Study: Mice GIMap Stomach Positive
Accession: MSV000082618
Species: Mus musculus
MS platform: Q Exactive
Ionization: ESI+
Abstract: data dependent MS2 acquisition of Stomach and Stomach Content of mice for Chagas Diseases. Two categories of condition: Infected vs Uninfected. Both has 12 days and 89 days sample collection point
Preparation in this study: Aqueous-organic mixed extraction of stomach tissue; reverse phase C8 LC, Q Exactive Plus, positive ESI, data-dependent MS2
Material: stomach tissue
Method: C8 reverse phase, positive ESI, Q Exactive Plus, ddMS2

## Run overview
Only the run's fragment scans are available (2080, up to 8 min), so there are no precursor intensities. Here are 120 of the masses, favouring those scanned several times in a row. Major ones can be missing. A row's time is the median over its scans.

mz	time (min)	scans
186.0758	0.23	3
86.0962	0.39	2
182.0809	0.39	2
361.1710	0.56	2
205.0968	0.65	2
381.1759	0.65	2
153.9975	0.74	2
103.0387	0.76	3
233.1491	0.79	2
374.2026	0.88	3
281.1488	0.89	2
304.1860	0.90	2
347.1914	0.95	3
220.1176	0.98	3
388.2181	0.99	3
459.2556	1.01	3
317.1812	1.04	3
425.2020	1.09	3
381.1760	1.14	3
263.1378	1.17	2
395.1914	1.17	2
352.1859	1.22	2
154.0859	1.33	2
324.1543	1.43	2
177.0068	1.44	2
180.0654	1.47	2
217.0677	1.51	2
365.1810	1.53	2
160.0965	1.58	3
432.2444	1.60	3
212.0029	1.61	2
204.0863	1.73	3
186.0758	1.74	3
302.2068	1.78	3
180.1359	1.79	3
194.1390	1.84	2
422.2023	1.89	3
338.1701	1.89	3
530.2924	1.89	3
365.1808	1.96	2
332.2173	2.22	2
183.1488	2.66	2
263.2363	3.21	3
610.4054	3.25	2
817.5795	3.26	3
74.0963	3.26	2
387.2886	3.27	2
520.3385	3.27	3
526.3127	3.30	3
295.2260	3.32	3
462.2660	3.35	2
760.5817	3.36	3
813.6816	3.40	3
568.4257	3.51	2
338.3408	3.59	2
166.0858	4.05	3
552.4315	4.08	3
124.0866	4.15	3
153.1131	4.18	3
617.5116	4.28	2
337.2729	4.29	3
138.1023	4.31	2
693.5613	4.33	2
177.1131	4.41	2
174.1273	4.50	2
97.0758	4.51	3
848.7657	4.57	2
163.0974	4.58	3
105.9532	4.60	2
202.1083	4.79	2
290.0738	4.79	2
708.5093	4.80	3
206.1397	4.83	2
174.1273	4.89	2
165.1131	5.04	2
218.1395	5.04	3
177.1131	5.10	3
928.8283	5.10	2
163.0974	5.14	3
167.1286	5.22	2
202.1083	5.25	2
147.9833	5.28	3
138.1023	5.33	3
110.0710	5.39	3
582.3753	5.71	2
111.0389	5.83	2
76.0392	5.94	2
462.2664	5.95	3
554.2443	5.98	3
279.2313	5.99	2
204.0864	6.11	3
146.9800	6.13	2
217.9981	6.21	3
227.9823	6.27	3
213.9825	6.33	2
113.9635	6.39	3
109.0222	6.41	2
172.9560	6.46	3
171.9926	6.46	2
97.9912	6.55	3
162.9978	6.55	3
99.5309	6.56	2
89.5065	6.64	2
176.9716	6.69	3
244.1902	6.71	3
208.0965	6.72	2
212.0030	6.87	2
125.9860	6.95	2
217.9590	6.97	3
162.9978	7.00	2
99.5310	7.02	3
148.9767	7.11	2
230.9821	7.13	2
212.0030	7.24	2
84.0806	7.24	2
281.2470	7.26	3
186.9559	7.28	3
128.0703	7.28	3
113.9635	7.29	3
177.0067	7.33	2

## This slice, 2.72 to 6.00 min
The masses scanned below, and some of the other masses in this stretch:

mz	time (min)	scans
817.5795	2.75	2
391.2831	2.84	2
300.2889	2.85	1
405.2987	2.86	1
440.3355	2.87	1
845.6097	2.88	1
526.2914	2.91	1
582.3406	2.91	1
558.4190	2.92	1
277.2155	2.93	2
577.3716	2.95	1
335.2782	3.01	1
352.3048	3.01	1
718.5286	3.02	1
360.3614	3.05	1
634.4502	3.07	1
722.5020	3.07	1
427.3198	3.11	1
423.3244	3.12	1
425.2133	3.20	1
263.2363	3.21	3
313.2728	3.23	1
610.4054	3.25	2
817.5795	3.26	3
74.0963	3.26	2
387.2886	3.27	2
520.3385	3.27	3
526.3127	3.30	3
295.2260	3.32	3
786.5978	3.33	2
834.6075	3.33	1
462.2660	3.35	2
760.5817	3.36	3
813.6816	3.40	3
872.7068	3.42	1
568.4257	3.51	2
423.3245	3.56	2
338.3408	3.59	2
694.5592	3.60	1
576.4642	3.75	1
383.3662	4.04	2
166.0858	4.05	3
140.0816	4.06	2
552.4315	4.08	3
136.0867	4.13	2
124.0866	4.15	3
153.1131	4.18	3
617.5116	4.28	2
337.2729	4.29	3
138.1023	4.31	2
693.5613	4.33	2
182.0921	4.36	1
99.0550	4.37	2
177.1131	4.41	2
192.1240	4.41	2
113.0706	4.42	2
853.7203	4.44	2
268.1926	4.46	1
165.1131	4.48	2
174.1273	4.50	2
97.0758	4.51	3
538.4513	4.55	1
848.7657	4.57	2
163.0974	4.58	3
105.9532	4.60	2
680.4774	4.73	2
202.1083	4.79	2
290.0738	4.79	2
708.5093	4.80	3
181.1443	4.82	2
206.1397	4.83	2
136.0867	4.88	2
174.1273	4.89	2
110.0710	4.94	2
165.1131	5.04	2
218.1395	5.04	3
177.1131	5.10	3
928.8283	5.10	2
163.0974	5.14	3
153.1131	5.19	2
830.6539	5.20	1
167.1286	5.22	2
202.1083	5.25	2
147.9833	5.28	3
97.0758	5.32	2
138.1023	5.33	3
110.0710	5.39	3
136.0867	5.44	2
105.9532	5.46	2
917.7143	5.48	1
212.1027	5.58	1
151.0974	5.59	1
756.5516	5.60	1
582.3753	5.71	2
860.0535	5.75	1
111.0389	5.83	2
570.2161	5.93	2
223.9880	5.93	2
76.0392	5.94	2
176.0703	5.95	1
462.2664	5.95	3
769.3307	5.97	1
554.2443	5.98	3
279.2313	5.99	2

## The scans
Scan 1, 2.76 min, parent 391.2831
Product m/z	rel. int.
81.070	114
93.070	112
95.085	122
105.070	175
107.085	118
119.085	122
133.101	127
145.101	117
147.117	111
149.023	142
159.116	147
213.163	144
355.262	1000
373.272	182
Neutral formula C24H40O5 ([M+H-H2O]+); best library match cholic acid, SMILES CC(CCC(=O)O)C1CCC2C3C(O)CC4CC(O)CCC4(C)C3CC(O)C12C. Regioisomers cannot be ruled out by MS2. Compound class: Lipids and lipid-like molecules > Steroids and steroid derivatives.
Fragment ions:
  m/z 81.070 C6H9+
  m/z 93.070 C7H9+
  m/z 95.085 C7H11+
  m/z 105.070 C8H9+
  m/z 107.085 C8H11+
  m/z 119.085 C9H11+
  m/z 133.101 C10H13+
  m/z 145.101 C11H13+
  m/z 147.117 C11H15+
  m/z 159.116 C12H15+
  m/z 213.163 C16H21+
  m/z 355.262 C24H35O2+
  m/z 373.272 C24H37O3+

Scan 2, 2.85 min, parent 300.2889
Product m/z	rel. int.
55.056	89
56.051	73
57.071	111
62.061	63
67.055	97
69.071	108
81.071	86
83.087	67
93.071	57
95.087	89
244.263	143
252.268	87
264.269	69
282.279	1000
Ion formula C18H38NO2+; adduct and structure open. Estimated probability 1.00.
Fragment ions:
  m/z 244.263 C15H34NO+
  m/z 252.268 C17H34N+
  m/z 264.269 C18H34N+
  m/z 282.279 C18H36NO+

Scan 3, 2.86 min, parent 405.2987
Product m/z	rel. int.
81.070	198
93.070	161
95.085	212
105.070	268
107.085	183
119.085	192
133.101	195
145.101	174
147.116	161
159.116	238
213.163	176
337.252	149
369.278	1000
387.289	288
Ion formula C25H41O4+; adduct and structure open. Estimated probability 1.00. Likely class: Steroids and steroid derivatives.
Fragment ions:
  m/z 81.070 C6H9+
  m/z 93.070 C7H9+
  m/z 95.085 C7H11+
  m/z 105.070 C8H9+
  m/z 107.085 C8H11+
  m/z 119.085 C9H11+
  m/z 133.101 C10H13+
  m/z 145.101 C11H13+
  m/z 147.116 C11H15+
  m/z 159.116 C12H15+
  m/z 213.163 C16H21+
  m/z 337.252 C24H33O+
  m/z 369.278 C25H37O2+
  m/z 387.289 C25H39O3+

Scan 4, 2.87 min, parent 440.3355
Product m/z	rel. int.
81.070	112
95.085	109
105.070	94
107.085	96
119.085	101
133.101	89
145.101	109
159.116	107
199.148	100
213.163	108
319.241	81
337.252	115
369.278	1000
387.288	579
Cholic Acid, Methyl Ester, COC(=O)CCC(C)C1CCC2C3C(O)CC4CC(O)CCC4(C)C3CC(O)C12C or a close isomer (C25H42O5, [M+NH4]+). Estimated probability 0.93. Likely class: Steroids and steroid derivatives.
Chance of each structure for C25H42O5 [M+NH4]+:
  28% Cholic Acid, Methyl Ester, COC(=O)CCC(C)C1CCC2C3C(O)CC4CC(O)CCC4(C)C3CC(O)C12C
  6% CC(CC(C)C1CCC2C3C(O)CC4CC(O)CCC4(C)C3CC(O)C12C)C(=O)O
  3% COC(=O)CCC(C)C1CC(O)C2C3C(O)CC4CC(O)CCC4(C)C3CCC12C
  63% not listed
Fragment ions:
  m/z 81.070 C6H9+
  m/z 95.085 C7H11+
  m/z 105.070 C8H9+
  m/z 107.085 C8H11+
  m/z 119.085 C9H11+
  m/z 133.101 C10H13+
  m/z 145.101 C11H13+
  m/z 159.116 C12H15+
  m/z 199.148 C15H19+
  m/z 213.163 C16H21+
  m/z 337.252 C24H33O+
  m/z 369.278 C25H37O2+
  m/z 387.288 C25H39O3+

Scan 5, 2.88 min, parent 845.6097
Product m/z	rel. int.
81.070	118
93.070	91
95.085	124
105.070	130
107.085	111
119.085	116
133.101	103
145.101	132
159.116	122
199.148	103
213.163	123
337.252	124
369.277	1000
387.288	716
Appears at about the same time as scan 4, and together they fit one molecule, C25H42O5, as [M+NH4]+ there and [2M+H]+ here. So this ion is probably C50H85O10+.
Fragment ions:
  m/z 81.070 C6H9+
  m/z 93.070 C7H9+
  m/z 95.085 C7H11+
  m/z 105.070 C8H9+
  m/z 107.085 C8H11+
  m/z 119.085 C9H11+
  m/z 133.101 C10H13+
  m/z 145.101 C11H13+
  m/z 159.116 C12H15+
  m/z 199.148 C15H19+
  m/z 213.163 C16H21+
  m/z 337.252 C24H33O+
  m/z 369.277 C25H37O2+
  m/z 387.288 C25H39O3+

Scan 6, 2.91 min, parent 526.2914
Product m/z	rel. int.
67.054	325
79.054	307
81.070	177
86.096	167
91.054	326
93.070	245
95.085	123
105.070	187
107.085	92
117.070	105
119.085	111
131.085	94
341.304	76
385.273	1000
Ion formula C27H45NO7P+; adduct and structure open. Estimated probability 1.00. Likely class: Glycerophospholipids.
Fragment ions:
  m/z 67.054 C5H7+
  m/z 79.054 C6H7+
  m/z 81.070 C6H9+
  m/z 86.096 C5H12N+
  m/z 91.054 C7H7+
  m/z 93.070 C7H9+
  m/z 95.085 C7H11+
  m/z 105.070 C8H9+
  m/z 107.085 C8H11+
  m/z 117.070 C9H9+
  m/z 119.085 C9H11+
  m/z 131.085 C10H11+
  m/z 341.304 C21H41O3+
  m/z 385.273 C25H37O3+

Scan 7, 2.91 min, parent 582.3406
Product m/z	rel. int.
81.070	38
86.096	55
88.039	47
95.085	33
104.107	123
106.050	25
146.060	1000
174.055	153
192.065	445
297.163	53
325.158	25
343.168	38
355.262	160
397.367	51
Ion C34H48NO7+, likely [M+H]+ of C34H47NO7; structure open. Estimated probability 0.96. Likely class: Steroids and steroid derivatives.
Chance of each structure for C34H47NO7 [M+H]+:
  17% CC(CCC(=O)O)C1CCC2C3C(O)CC4CC(OC(=O)CC5C(=O)Nc6ccccc65)CCC4(C)C3CC(O)C12C (in silico)
  83% not listed
Fragment ions:
  m/z 86.096 C5H12N+
  m/z 88.039 C3H6NO2+
  m/z 104.107 C5H14NO+
  m/z 146.060 C9H8NO+
  m/z 174.055 C10H8NO2+
  m/z 192.065 C10H10NO3+
  m/z 297.163 C23H21+
  m/z 355.262 C24H35O2+

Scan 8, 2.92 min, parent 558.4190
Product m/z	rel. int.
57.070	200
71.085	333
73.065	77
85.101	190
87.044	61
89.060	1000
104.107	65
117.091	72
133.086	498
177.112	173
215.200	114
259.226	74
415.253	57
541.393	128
Ion formula C27H60NO10+; adduct and structure open. Estimated probability 1.00. Likely class: Organooxygen compounds.
Fragment ions:
  m/z 57.070 C4H9+
  m/z 71.085 C5H11+
  m/z 73.065 C4H9O+
  m/z 85.101 C6H13+
  m/z 87.044 C4H7O2+
  m/z 89.060 C4H9O2+
  m/z 117.091 C6H13O2+
  m/z 133.086 C6H13O3+
  m/z 177.112 C8H17O4+
  m/z 215.200 C13H27O2+
  m/z 259.226 C15H31O3+
  m/z 415.253 C18H39O10+
  m/z 541.393 C27H57O10+

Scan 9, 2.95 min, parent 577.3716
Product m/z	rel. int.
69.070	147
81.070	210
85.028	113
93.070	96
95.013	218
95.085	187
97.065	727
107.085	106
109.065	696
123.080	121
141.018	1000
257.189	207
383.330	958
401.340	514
Ion C33H53O8+, likely [M+H]+ of C33H52O8; structure open. Estimated probability 0.94. Likely class: Steroids and steroid derivatives.
Fragment ions:
  m/z 69.070 C5H9+
  m/z 81.070 C6H9+
  m/z 85.028 C4H5O2+
  m/z 93.070 C7H9+
  m/z 95.013 C5H3O2+
  m/z 95.085 C7H11+
  m/z 97.065 C6H9O+
  m/z 107.085 C8H11+
  m/z 109.065 C7H9O+
  m/z 123.080 C8H11O+
  m/z 141.018 C6H5O4+
  m/z 257.189 C18H25O+
  m/z 383.330 C27H43O+
  m/z 401.340 C27H45O2+

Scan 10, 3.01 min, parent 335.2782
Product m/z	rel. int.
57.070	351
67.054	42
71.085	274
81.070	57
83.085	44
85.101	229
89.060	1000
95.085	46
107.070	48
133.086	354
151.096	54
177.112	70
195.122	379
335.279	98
Tentatively 2-[2-[2-(2-decoxyethoxy)ethoxy]ethoxy]ethanol, CCCCCCCCCCOCCOCCOCCOCCO or a related isomer (C18H38O5, [M+H]+). Estimated probability 0.68. Likely class: Organooxygen compounds.
Fragment ions:
  m/z 57.070 C4H9+
  m/z 67.054 C5H7+
  m/z 71.085 C5H11+
  m/z 81.070 C6H9+
  m/z 83.085 C6H11+
  m/z 85.101 C6H13+
  m/z 95.085 C7H11+
  m/z 107.070 C4H11O3+
  m/z 151.096 C6H15O4+
  m/z 195.122 C8H19O5+
  m/z 335.279 C18H39O5+ (precursor)

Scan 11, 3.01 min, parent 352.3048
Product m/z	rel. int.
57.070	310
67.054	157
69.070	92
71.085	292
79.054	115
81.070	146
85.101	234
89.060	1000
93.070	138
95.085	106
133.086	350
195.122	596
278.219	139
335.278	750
Comes out with scan 10, and together they fit one molecule, C18H38O5, as [M+H]+ there and [M+NH4]+ here. Tentatively 2-[2-[2-(2-decoxyethoxy)ethoxy]ethoxy]ethanol, CCCCCCCCCCOCCOCCOCCOCCO or a related isomer (C18H38O5, [M+NH4]+). Estimated probability 0.60. Likely class: Organooxygen compounds.
Fragment ions:
  m/z 57.070 C4H9+
  m/z 67.054 C5H7+
  m/z 69.070 C5H9+
  m/z 71.085 C5H11+
  m/z 79.054 C6H7+
  m/z 81.070 C6H9+
  m/z 85.101 C6H13+
  m/z 93.070 C7H9+
  m/z 95.085 C7H11+
  m/z 195.122 C8H19O5+
  m/z 335.278 C18H39O5+

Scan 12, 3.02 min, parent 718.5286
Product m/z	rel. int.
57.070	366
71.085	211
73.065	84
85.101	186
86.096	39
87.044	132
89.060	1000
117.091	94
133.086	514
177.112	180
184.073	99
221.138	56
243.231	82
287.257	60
Ion C35H76NO13+, likely [M+NH4]+ of C35H72O13; structure open. Estimated probability 0.99.
Chance of each structure for C35H72O13 [M+NH4]+:
  48% CCCCCCCCCCCOCCOCCOCCOCCOCCOCCOCCOCCOCCOCCOCCOCCO
  52% not listed
Fragment ions:
  m/z 57.070 C4H9+
  m/z 71.085 C5H11+
  m/z 73.065 C4H9O+
  m/z 85.101 C6H13+
  m/z 87.044 C4H7O2+
  m/z 89.060 C4H9O2+
  m/z 117.091 C6H13O2+
  m/z 133.086 C6H13O3+
  m/z 177.112 C8H17O4+
  m/z 221.138 C10H21O5+
  m/z 243.231 C15H31O2+
  m/z 287.257 C17H35O3+

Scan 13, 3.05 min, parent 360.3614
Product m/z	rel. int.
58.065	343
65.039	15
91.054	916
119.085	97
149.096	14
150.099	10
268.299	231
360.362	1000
Ion C25H46N+, likely [M]+ of C25H46N; structure open. Estimated probability 0.94. Likely class: Benzene and substituted derivatives.
Chance of each structure for C25H46N [M]+:
  49% (4-ethylphenyl)methyl-dimethyl-tetradecylazanium, CCCCCCCCCCCCCC[N+](C)(C)Cc1ccc(CC)cc1
  13% Cetalkonium, CCCCCCCCCCCCCCCC[N+](C)(C)Cc1ccccc1
  38% not listed
Fragment ions:
  m/z 58.065 C3H8N+
  m/z 91.054 C7H7+
  m/z 119.085 C9H11+
  m/z 268.299 C18H38N+
  m/z 360.362 C25H46N+ (precursor)

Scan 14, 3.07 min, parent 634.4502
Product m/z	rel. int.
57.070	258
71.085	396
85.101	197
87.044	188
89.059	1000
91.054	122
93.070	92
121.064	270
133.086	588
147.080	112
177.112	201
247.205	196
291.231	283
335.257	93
Level 2: Nonoxynol-9 | C33H60O10 | [M+NH4]+ | c1(CCCCCCCCC)ccc(OCCOCCOCCOCCOCCOCCOCCOCCOCCO)cc1.
Fragment ions:
  m/z 57.070 C4H9+ (*CCCC)
  m/z 71.085 C5H11+ (*CCCCC)
  m/z 85.101 C6H13+ (*CCCCCC)
  m/z 87.044 C4H7O2+
  m/z 89.059 C4H9O2+ (*CCOCCO)
  m/z 91.054 C7H7+ benzyl/tropylium
  m/z 93.070 C7H9+
  m/z 121.064 C8H9O+
  m/z 133.086 C6H13O3+ (*CCOCCOCCO)
  m/z 147.080 C10H11O+
  m/z 177.112 C8H17O4+ (*CCOCCOCCOCCO)
  m/z 247.205 C17H27O+ (*CCOc1ccc(CCCCCCCCC)cc1)
  m/z 291.231 C19H31O2+ (*CCOCCOc1ccc(CCCCCCCCC)cc1)
  m/z 335.257 C21H35O3+ (*CCOCCOCCOc1ccc(CCCCCCCCC)cc1)

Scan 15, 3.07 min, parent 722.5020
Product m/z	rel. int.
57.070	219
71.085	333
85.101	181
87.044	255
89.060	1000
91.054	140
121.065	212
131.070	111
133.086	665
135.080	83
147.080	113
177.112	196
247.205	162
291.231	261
Tentatively CCCCCCCCCc1ccc(OCCOCCOCCOCCOCCOCCOCCOCCOCCOCCOCCO)cc1 or a related isomer (C37H68O12, [M+NH4]+). Estimated probability 0.52. Likely class: Phenol ethers.
Chance of each structure for C37H68O12 [M+NH4]+:
  37% CCCCCCCCCc1ccc(OCCOCCOCCOCCOCCOCCOCCOCCOCCOCCOCCO)cc1
  11% CCCCCCC(C)(C)c1ccc(OCCOCCOCCOCCOCCOCCOCCOCCOCCOCCOCCO)cc1
  6% CCC(C)CCC(CC)c1ccc(OCCOCCOCCOCCOCCOCCOCCOCCOCCOCCOCCO)cc1
  46% not listed
Fragment ions:
  m/z 57.070 C4H9+
  m/z 71.085 C5H11+
  m/z 85.101 C6H13+
  m/z 87.044 C4H7O2+
  m/z 89.060 C4H9O2+
  m/z 91.054 C7H7+
  m/z 121.065 C8H9O+
  m/z 131.070 C6H11O3+
  m/z 133.086 C6H13O3+
  m/z 135.080 C9H11O+
  m/z 147.080 C10H11O+
  m/z 177.112 C8H17O4+
  m/z 247.205 C17H27O+
  m/z 291.231 C19H31O2+

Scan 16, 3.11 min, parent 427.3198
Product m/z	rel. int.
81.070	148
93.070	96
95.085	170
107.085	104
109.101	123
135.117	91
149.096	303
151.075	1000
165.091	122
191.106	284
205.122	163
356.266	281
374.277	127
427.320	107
Ion formula C28H43O3+; adduct and structure open. Estimated probability 1.00.
Chance of each structure for C28H42O3 [M+H]+:
  17% 13'-Hydroxy-gamma-tocotrienol, CC(=CCCC(C)=CCCC(C)=CCCC1(C)CCc2cc(O)c(C)c(C)c2O1)CO
  83% not listed
Fragment ions:
  m/z 81.070 C6H9+
  m/z 93.070 C7H9+
  m/z 95.085 C7H11+
  m/z 107.085 C8H11+
  m/z 109.101 C8H13+
  m/z 135.117 C10H15+
  m/z 149.096 C10H13O+
  m/z 151.075 C9H11O2+
  m/z 165.091 C10H13O2+
  m/z 191.106 C12H15O2+
  m/z 205.122 C13H17O2+
  m/z 427.320 C28H43O3+ (precursor)

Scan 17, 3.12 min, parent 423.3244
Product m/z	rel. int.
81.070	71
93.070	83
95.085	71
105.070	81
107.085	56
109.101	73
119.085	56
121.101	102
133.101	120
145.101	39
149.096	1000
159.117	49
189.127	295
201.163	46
Ion formula C29H43O2+; adduct and structure open. Estimated probability 0.99. Likely class: Prenol lipids.
Fragment ions:
  m/z 81.070 C6H9+
  m/z 93.070 C7H9+
  m/z 95.085 C7H11+
  m/z 105.070 C8H9+
  m/z 107.085 C8H11+
  m/z 109.101 C8H13+
  m/z 119.085 C9H11+
  m/z 121.101 C9H13+
  m/z 133.101 C10H13+
  m/z 149.096 C10H13O+
  m/z 159.117 C12H15+
  m/z 189.127 C13H17O+
  m/z 201.163 C15H21+

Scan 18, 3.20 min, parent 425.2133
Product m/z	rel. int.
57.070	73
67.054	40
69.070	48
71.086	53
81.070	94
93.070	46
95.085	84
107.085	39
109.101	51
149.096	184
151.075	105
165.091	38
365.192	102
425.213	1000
Candidate ion formulas, none certain: C26H33O3S+, score 0.79; C20H34NaO8+, score 0.14. Under C26H33O3S+: fragments: 365.192 C24H29OS+, 165.091 C10H13O2+, 151.075 C9H11O2+, 149.096 C10H13O+, 109.101 C8H13+, 107.085 C8H11+, 95.085 C7H11+, 93.070 C7H9+, 81.070 C6H9+, 71.086 C5H11+, 69.070 C5H9+, 67.054 C5H7+, 57.070 C4H9+. Losses from the precursor: C2H4O2 to 365.192.

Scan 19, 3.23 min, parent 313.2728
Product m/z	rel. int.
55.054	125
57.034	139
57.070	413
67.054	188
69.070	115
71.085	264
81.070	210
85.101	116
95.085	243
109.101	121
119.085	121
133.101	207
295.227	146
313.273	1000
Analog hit: MG 12:0 | [M+H-H2O]+ | delta +56.0626 | +C4H8. Ion formula C19H37O3+. Reads as C4H8 more (longer chain). Treat the relationship as a lead only.
Fragment ions:
  m/z 55.054 C4H7+
  m/z 57.034 C3H5O+
  m/z 57.070 C4H9+
  m/z 67.054 C5H7+
  m/z 69.070 C5H9+
  m/z 71.085 C5H11+
  m/z 81.070 C6H9+
  m/z 85.101 C6H13+
  m/z 95.085 C7H11+
  m/z 109.101 C8H13+
  m/z 119.085 C9H11+
  m/z 133.101 C10H13+
  m/z 313.273 C19H37O3+ (precursor)

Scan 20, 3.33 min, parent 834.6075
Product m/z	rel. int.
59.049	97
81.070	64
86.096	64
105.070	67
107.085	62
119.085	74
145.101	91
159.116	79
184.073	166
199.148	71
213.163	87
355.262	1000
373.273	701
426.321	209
Tentatively cholic acid, CC(CCC(=O)O)C1CCC2C3C(O)CC4CC(O)CCC4(C)C3CC(O)C12C (C24H40O5, [2M+NH4]+). Estimated probability 0.53. Likely class: Steroids and steroid derivatives. Another ion of the same compound would help confirm this.
Fragment ions:
  m/z 59.049 C3H7O+
  m/z 81.070 C6H9+
  m/z 86.096 C5H12N+
  m/z 105.070 C8H9+
  m/z 107.085 C8H11+
  m/z 119.085 C9H11+
  m/z 145.101 C11H13+
  m/z 159.116 C12H15+
  m/z 199.148 C15H19+
  m/z 213.163 C16H21+
  m/z 355.262 C24H35O2+
  m/z 373.273 C24H37O3+
  m/z 426.321 C24H44NO5+

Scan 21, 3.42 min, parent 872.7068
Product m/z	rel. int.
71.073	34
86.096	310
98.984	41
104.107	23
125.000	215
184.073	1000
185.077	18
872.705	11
Lipid: PC 42:1 (C50H98NO8P, [M+H]+).
Fragment ions:
  m/z 86.096 C5H12N+
  m/z 98.984 H4O4P+
  m/z 125.000 C2H6O4P+
  m/z 184.073 C5H15NO4P+
  m/z 872.705 C50H99NO8P+ (precursor)

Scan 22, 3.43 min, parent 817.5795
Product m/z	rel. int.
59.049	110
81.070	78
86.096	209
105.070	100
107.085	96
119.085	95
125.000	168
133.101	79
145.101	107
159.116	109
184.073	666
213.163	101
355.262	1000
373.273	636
Appears at about the same time as scan 20, and the two masses fit one molecule, C24H40O5, as [2M+NH4]+ there and [2M+H]+ here. Without that clue: Low-mass fragments fit 159.116 C12H15+, 145.101 C11H13+, 133.101 C10H13+, 119.085 C9H11+, 107.085 C8H11+, 105.070 C8H9+, 86.096 C5H12N+, 81.070 C6H9+, 59.049 C3H7O+.

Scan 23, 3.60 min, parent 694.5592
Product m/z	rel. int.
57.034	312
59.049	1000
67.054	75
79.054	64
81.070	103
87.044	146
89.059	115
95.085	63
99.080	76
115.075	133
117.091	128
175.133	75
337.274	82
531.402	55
Candidate ion formulas, none certain: C41H76NO7+, score 0.87. If right, neutral C41H75NO7, [M+H]+. Under C41H76NO7+: assigned product ions: 337.274 C21H37O3+, 175.133 C9H19O3+, 117.091 C6H13O2+, 115.075 C6H11O2+, 99.080 C6H11O+, 95.085 C7H11+, 87.044 C4H7O2+, 81.070 C6H9+, 79.054 C6H7+, 67.054 C5H7+, 59.049 C3H7O+, 57.034 C3H5O+.

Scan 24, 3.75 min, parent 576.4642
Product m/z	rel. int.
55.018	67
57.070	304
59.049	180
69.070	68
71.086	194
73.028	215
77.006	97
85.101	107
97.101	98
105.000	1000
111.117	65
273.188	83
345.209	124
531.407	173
Ion C32H66NO5S+, likely [M+NH4]+ of C32H62O5S; structure open. Estimated probability 0.90.
Chance of each structure for C32H62O5S [M+NH4]+:
  20% CCCCCCCCCCCCCCOC(=O)CCS(=O)CCC(=O)OCCCCCCCCCCCC (in silico)
  80% not listed
Fragment ions:
  m/z 55.018 C3H3O+
  m/z 57.070 C4H9+
  m/z 59.049 C3H7O+
  m/z 69.070 C5H9+
  m/z 71.086 C5H11+
  m/z 73.028 C3H5O2+
  m/z 77.006 C2H5OS+
  m/z 85.101 C6H13+
  m/z 97.101 C7H13+
  m/z 105.000 C3H5O2S+
  m/z 111.117 C8H15+
  m/z 273.188 C15H29O2S+
  m/z 531.407 C30H59O5S+

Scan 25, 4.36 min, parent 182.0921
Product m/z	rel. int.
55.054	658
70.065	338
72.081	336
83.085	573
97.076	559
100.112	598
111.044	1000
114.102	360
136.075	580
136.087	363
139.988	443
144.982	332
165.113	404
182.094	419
Tentative composition C8H12N3O2+. Estimated probability 0.69.
Chance of each structure for C8H11N3O2 [M+H]+:
  11% CC(=O)C(=O)NCCc1cnc[nH]1 (in silico)
  89% not listed
Fragment ions:
  m/z 55.054 C4H7+
  m/z 70.065 C4H8N+
  m/z 72.081 C4H10N+
  m/z 83.085 C6H11+
  m/z 97.076 C5H9N2+
  m/z 111.044 C6H7O2+
  m/z 136.087 C7H10N3+

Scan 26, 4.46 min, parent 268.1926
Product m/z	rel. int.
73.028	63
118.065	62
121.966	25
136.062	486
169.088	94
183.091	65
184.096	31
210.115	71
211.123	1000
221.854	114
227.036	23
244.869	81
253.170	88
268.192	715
Low-mass fragments fit 73.028 C3H5O2+.

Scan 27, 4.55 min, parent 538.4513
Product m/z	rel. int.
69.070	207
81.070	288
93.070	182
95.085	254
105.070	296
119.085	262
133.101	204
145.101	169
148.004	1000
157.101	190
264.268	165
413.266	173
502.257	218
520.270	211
Low-mass fragments fit 157.101 C12H13+, 145.101 C11H13+, 133.101 C10H13+, 119.085 C9H11+, 105.070 C8H9+, 95.085 C7H11+, 93.070 C7H9+, 81.070 C6H9+, 69.070 C5H9+.

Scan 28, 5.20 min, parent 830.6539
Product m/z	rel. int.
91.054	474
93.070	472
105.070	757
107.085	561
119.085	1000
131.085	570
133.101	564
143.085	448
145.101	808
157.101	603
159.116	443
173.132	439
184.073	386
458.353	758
Low-mass fragments fit 173.132 C13H17+, 159.116 C12H15+, 157.101 C12H13+, 145.101 C11H13+, 143.085 C11H11+, 133.101 C10H13+, 131.085 C10H11+, 119.085 C9H11+, 107.085 C8H11+, 105.070 C8H9+, 93.070 C7H9+, 91.054 C7H7+. Often a marker: 91.054 (benzyl or tropylium); isomers are possible.

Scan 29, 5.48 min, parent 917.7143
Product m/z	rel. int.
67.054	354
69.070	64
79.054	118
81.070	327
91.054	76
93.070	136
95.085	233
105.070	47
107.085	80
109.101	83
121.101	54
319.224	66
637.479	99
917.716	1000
Tentative composition C57H98NaO7+.
Fragment ions:
  m/z 67.054 C5H7+
  m/z 69.070 C5H9+
  m/z 79.054 C6H7+
  m/z 81.070 C6H9+
  m/z 91.054 C7H7+
  m/z 93.070 C7H9+
  m/z 95.085 C7H11+
  m/z 105.070 C8H9+
  m/z 107.085 C8H11+
  m/z 109.101 C8H13+
  m/z 121.101 C9H13+
  m/z 319.224 C18H32NaO3+
  m/z 637.479 C39H66NaO5+
  m/z 917.716 C57H98NaO7+ (precursor)

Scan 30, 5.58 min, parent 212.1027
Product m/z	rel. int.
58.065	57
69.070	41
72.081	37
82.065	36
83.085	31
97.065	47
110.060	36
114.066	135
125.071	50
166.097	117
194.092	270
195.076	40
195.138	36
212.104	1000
Ion formula C9H14N3O3+; adduct and structure open. Estimated probability 0.99.
Fragment ions:
  m/z 58.065 C3H8N+
  m/z 69.070 C5H9+
  m/z 72.081 C4H10N+
  m/z 82.065 C5H8N+
  m/z 83.085 C6H11+
  m/z 97.065 C6H9O+
  m/z 110.060 C6H8NO+
  m/z 114.066 C4H8N3O+
  m/z 125.071 C6H9N2O+
  m/z 166.097 C8H12N3O+
  m/z 194.092 C9H12N3O2+
  m/z 195.076 C9H11N2O3+
  m/z 212.104 C9H14N3O3+ (precursor)

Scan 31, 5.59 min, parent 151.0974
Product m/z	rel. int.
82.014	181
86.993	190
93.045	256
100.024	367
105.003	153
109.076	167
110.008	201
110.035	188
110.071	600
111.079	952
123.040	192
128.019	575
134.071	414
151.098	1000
Ion formula C7H11N4+; adduct and structure open. Estimated probability 0.97.
Fragment ions:
  m/z 93.045 C5H5N2+
  m/z 109.076 C6H9N2+
  m/z 110.071 C5H8N3+
  m/z 134.071 C7H8N3+
  m/z 151.098 C7H11N4+ (precursor)

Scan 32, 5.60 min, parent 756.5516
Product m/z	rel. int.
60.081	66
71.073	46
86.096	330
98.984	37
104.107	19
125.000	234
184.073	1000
phosphatidylcholine; PC 34:3; C42H78NO8P; [M+H]+.
Fragment ions:
  m/z 60.081 C3H10N+
  m/z 86.096 C5H12N+
  m/z 125.000 C2H6O4P+
  m/z 184.073 C5H15NO4P+

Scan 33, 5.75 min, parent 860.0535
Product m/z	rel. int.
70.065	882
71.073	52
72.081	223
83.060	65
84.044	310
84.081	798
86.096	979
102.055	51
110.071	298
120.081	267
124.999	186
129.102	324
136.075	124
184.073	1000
Low-mass fragments fit 136.075 C8H10NO+, 129.102 C6H13N2O+, 120.081 C8H10N+, 110.071 C5H8N3+, 102.055 C4H8NO2+, 86.096 C5H12N+, 84.081 C5H10N+, 84.044 C4H6NO+, 83.060 C4H7N2+, 72.081 C4H10N+, 70.065 C4H8N+. Often a marker: 120.081 (phenylalanine immonium), 110.071 (histidine immonium), 84.081 (lysine or pipecolate immonium); isomers are possible.

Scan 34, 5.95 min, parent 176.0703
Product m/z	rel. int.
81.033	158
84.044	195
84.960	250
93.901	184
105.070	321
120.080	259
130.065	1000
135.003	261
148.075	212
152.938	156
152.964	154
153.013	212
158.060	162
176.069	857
Ion formula C10H10NO2+; adduct and structure open. Estimated probability 0.99.
Fragment ions:
  m/z 81.033 C5H5O+
  m/z 84.044 C4H6NO+
  m/z 105.070 C8H9+
  m/z 120.080 C8H10N+
  m/z 130.065 C9H8N+
  m/z 148.075 C9H10NO+
  m/z 158.060 C10H8NO+
  m/z 176.069 C10H10NO2+ (precursor)

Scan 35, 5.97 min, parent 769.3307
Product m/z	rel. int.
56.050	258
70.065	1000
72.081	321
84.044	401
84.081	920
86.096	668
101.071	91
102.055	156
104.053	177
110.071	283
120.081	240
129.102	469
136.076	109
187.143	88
Low-mass fragments fit 136.076 C8H10NO+, 129.102 C6H13N2O+, 120.081 C8H10N+, 110.071 C5H8N3+, 102.055 C4H8NO2+, 101.071 C4H9N2O+, 86.096 C5H12N+, 84.081 C5H10N+, 84.044 C4H6NO+, 72.081 C4H10N+, 70.065 C4H8N+, 56.050 C3H6N+. Often a marker: 120.081 (phenylalanine immonium), 110.071 (histidine immonium), 86.096 (leucine or isoleucine immonium); isomers are possible.

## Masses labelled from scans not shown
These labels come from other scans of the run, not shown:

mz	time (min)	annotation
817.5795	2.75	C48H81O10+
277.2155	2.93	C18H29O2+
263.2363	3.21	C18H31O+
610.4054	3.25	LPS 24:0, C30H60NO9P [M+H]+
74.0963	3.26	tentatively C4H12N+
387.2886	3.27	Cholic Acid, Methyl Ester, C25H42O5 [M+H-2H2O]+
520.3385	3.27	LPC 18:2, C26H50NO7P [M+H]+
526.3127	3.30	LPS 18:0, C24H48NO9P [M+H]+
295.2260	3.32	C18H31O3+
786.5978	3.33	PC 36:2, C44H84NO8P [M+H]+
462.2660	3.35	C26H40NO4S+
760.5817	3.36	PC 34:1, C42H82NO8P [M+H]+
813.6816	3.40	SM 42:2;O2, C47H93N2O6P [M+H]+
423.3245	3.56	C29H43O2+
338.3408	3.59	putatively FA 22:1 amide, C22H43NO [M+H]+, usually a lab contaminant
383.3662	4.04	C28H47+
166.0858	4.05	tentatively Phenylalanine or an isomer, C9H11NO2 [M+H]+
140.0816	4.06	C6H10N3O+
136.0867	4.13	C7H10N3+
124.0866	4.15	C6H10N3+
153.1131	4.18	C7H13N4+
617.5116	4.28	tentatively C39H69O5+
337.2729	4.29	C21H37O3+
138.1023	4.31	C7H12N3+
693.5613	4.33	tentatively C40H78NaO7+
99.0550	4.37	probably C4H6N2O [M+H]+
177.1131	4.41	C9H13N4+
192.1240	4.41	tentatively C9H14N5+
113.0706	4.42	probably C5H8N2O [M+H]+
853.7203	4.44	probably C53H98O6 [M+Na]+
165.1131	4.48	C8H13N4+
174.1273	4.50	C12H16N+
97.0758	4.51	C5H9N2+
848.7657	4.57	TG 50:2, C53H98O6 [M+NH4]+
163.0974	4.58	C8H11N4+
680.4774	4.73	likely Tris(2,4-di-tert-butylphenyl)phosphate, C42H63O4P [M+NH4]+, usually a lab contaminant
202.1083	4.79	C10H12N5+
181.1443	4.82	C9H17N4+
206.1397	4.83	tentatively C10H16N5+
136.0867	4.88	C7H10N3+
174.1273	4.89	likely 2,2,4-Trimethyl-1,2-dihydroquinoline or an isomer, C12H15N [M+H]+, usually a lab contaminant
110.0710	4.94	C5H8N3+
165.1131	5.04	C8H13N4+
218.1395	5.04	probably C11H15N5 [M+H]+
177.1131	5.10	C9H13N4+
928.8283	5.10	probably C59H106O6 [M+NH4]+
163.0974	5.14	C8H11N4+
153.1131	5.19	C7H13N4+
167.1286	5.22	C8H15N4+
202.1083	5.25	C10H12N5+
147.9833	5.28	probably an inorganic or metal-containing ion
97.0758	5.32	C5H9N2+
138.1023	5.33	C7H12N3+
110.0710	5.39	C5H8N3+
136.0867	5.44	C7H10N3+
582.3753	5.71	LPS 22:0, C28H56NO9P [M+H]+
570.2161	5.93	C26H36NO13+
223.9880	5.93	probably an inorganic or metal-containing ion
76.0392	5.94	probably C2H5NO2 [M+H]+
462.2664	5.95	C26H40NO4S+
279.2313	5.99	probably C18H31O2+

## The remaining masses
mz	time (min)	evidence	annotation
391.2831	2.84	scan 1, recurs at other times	putatively cholic acid, C24H40O5 [M+H-H2O]+ (perhaps background, or a peak's tail)
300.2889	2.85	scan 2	C18H38NO2+
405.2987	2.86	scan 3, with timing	probably [M+H-H2O]+ of the molecule that gives 440.3355 (Cholic Acid, Methyl Ester or an isomer)
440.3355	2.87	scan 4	Cholic Acid, Methyl Ester or an isomer, C25H42O5 [M+NH4]+
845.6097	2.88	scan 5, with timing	probably [2M+H]+ of the molecule that gives 440.3355 (Cholic Acid, Methyl Ester or an isomer)
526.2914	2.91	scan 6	C27H45NO7P+
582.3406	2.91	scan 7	probably C34H47NO7 [M+H]+
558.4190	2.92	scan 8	C27H60NO10+
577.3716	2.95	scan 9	probably C33H52O8 [M+H]+
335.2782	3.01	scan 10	tentatively 2-[2-[2-(2-decoxyethoxy)ethoxy]ethoxy]ethanol or an isomer, C18H38O5 [M+H]+, usually a lab contaminant
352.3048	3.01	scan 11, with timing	probably [M+NH4]+ of the molecule that gives 335.2782 (C18H38O5), usually a lab contaminant
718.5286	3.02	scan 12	probably C35H72O13 [M+NH4]+, in a PEG-type series, so probably a contaminant
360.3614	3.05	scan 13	probably C25H46N [M]+
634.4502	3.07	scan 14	putatively Nonoxynol-9, C33H60O10 [M+NH4]+, usually a lab contaminant
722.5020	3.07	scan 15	tentatively CCCCCCCCCc1ccc(OCCOCCOCCOCCOCCOCCOCCOCCOCCOCCOCCO)cc1 or an isomer, C37H68O12 [M+NH4]+, usually a lab contaminant
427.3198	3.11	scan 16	C28H43O3+
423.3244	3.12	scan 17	C29H43O2+
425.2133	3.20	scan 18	unlabelled
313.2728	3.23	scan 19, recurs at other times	C19H37O3+ (perhaps background, or a peak's tail)
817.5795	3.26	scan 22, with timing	probably [2M+H]+ of the molecule that gives 834.6075 (tentatively cholic acid)
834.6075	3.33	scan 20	tentatively cholic acid, C24H40O5 [2M+NH4]+
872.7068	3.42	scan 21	PC 42:1, C50H98NO8P [M+H]+
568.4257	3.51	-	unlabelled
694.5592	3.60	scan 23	unlabelled
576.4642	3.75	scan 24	probably C32H62O5S [M+NH4]+
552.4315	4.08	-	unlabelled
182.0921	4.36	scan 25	tentatively C8H12N3O2+
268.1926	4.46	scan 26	unlabelled
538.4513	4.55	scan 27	unlabelled
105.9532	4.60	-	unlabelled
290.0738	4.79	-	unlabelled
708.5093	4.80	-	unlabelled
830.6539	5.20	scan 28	unlabelled
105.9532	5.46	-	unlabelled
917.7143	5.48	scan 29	tentatively C57H98NaO7+
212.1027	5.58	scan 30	C9H14N3O3+
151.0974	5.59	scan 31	C7H11N4+
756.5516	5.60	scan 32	PC 34:3, C42H78NO8P [M+H]+
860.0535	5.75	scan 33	unlabelled
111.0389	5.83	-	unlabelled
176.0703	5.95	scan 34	C10H10NO2+
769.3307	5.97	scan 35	unlabelled
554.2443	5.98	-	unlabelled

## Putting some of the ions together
- At 2.87 min, 3 masses probably come from one molecule, Cholic Acid, Methyl Ester or an isomer (C25H42O5): 440.3355 [M+NH4]+, 405.2987 [M+H-H2O]+ and 845.6097 [2M+H]+.
- At 3.01 min, 2 masses probably come from one molecule, tentatively 2-[2-[2-(2-decoxyethoxy)ethoxy]ethoxy]ethanol or an isomer (C18H38O5), usually a lab contaminant: 335.2782 [M+H]+ and 352.3048 [M+NH4]+.
- At 3.33 min, 2 masses probably come from one molecule, tentatively cholic acid (C24H40O5): 834.6075 [2M+NH4]+ and 817.5795 [2M+H]+.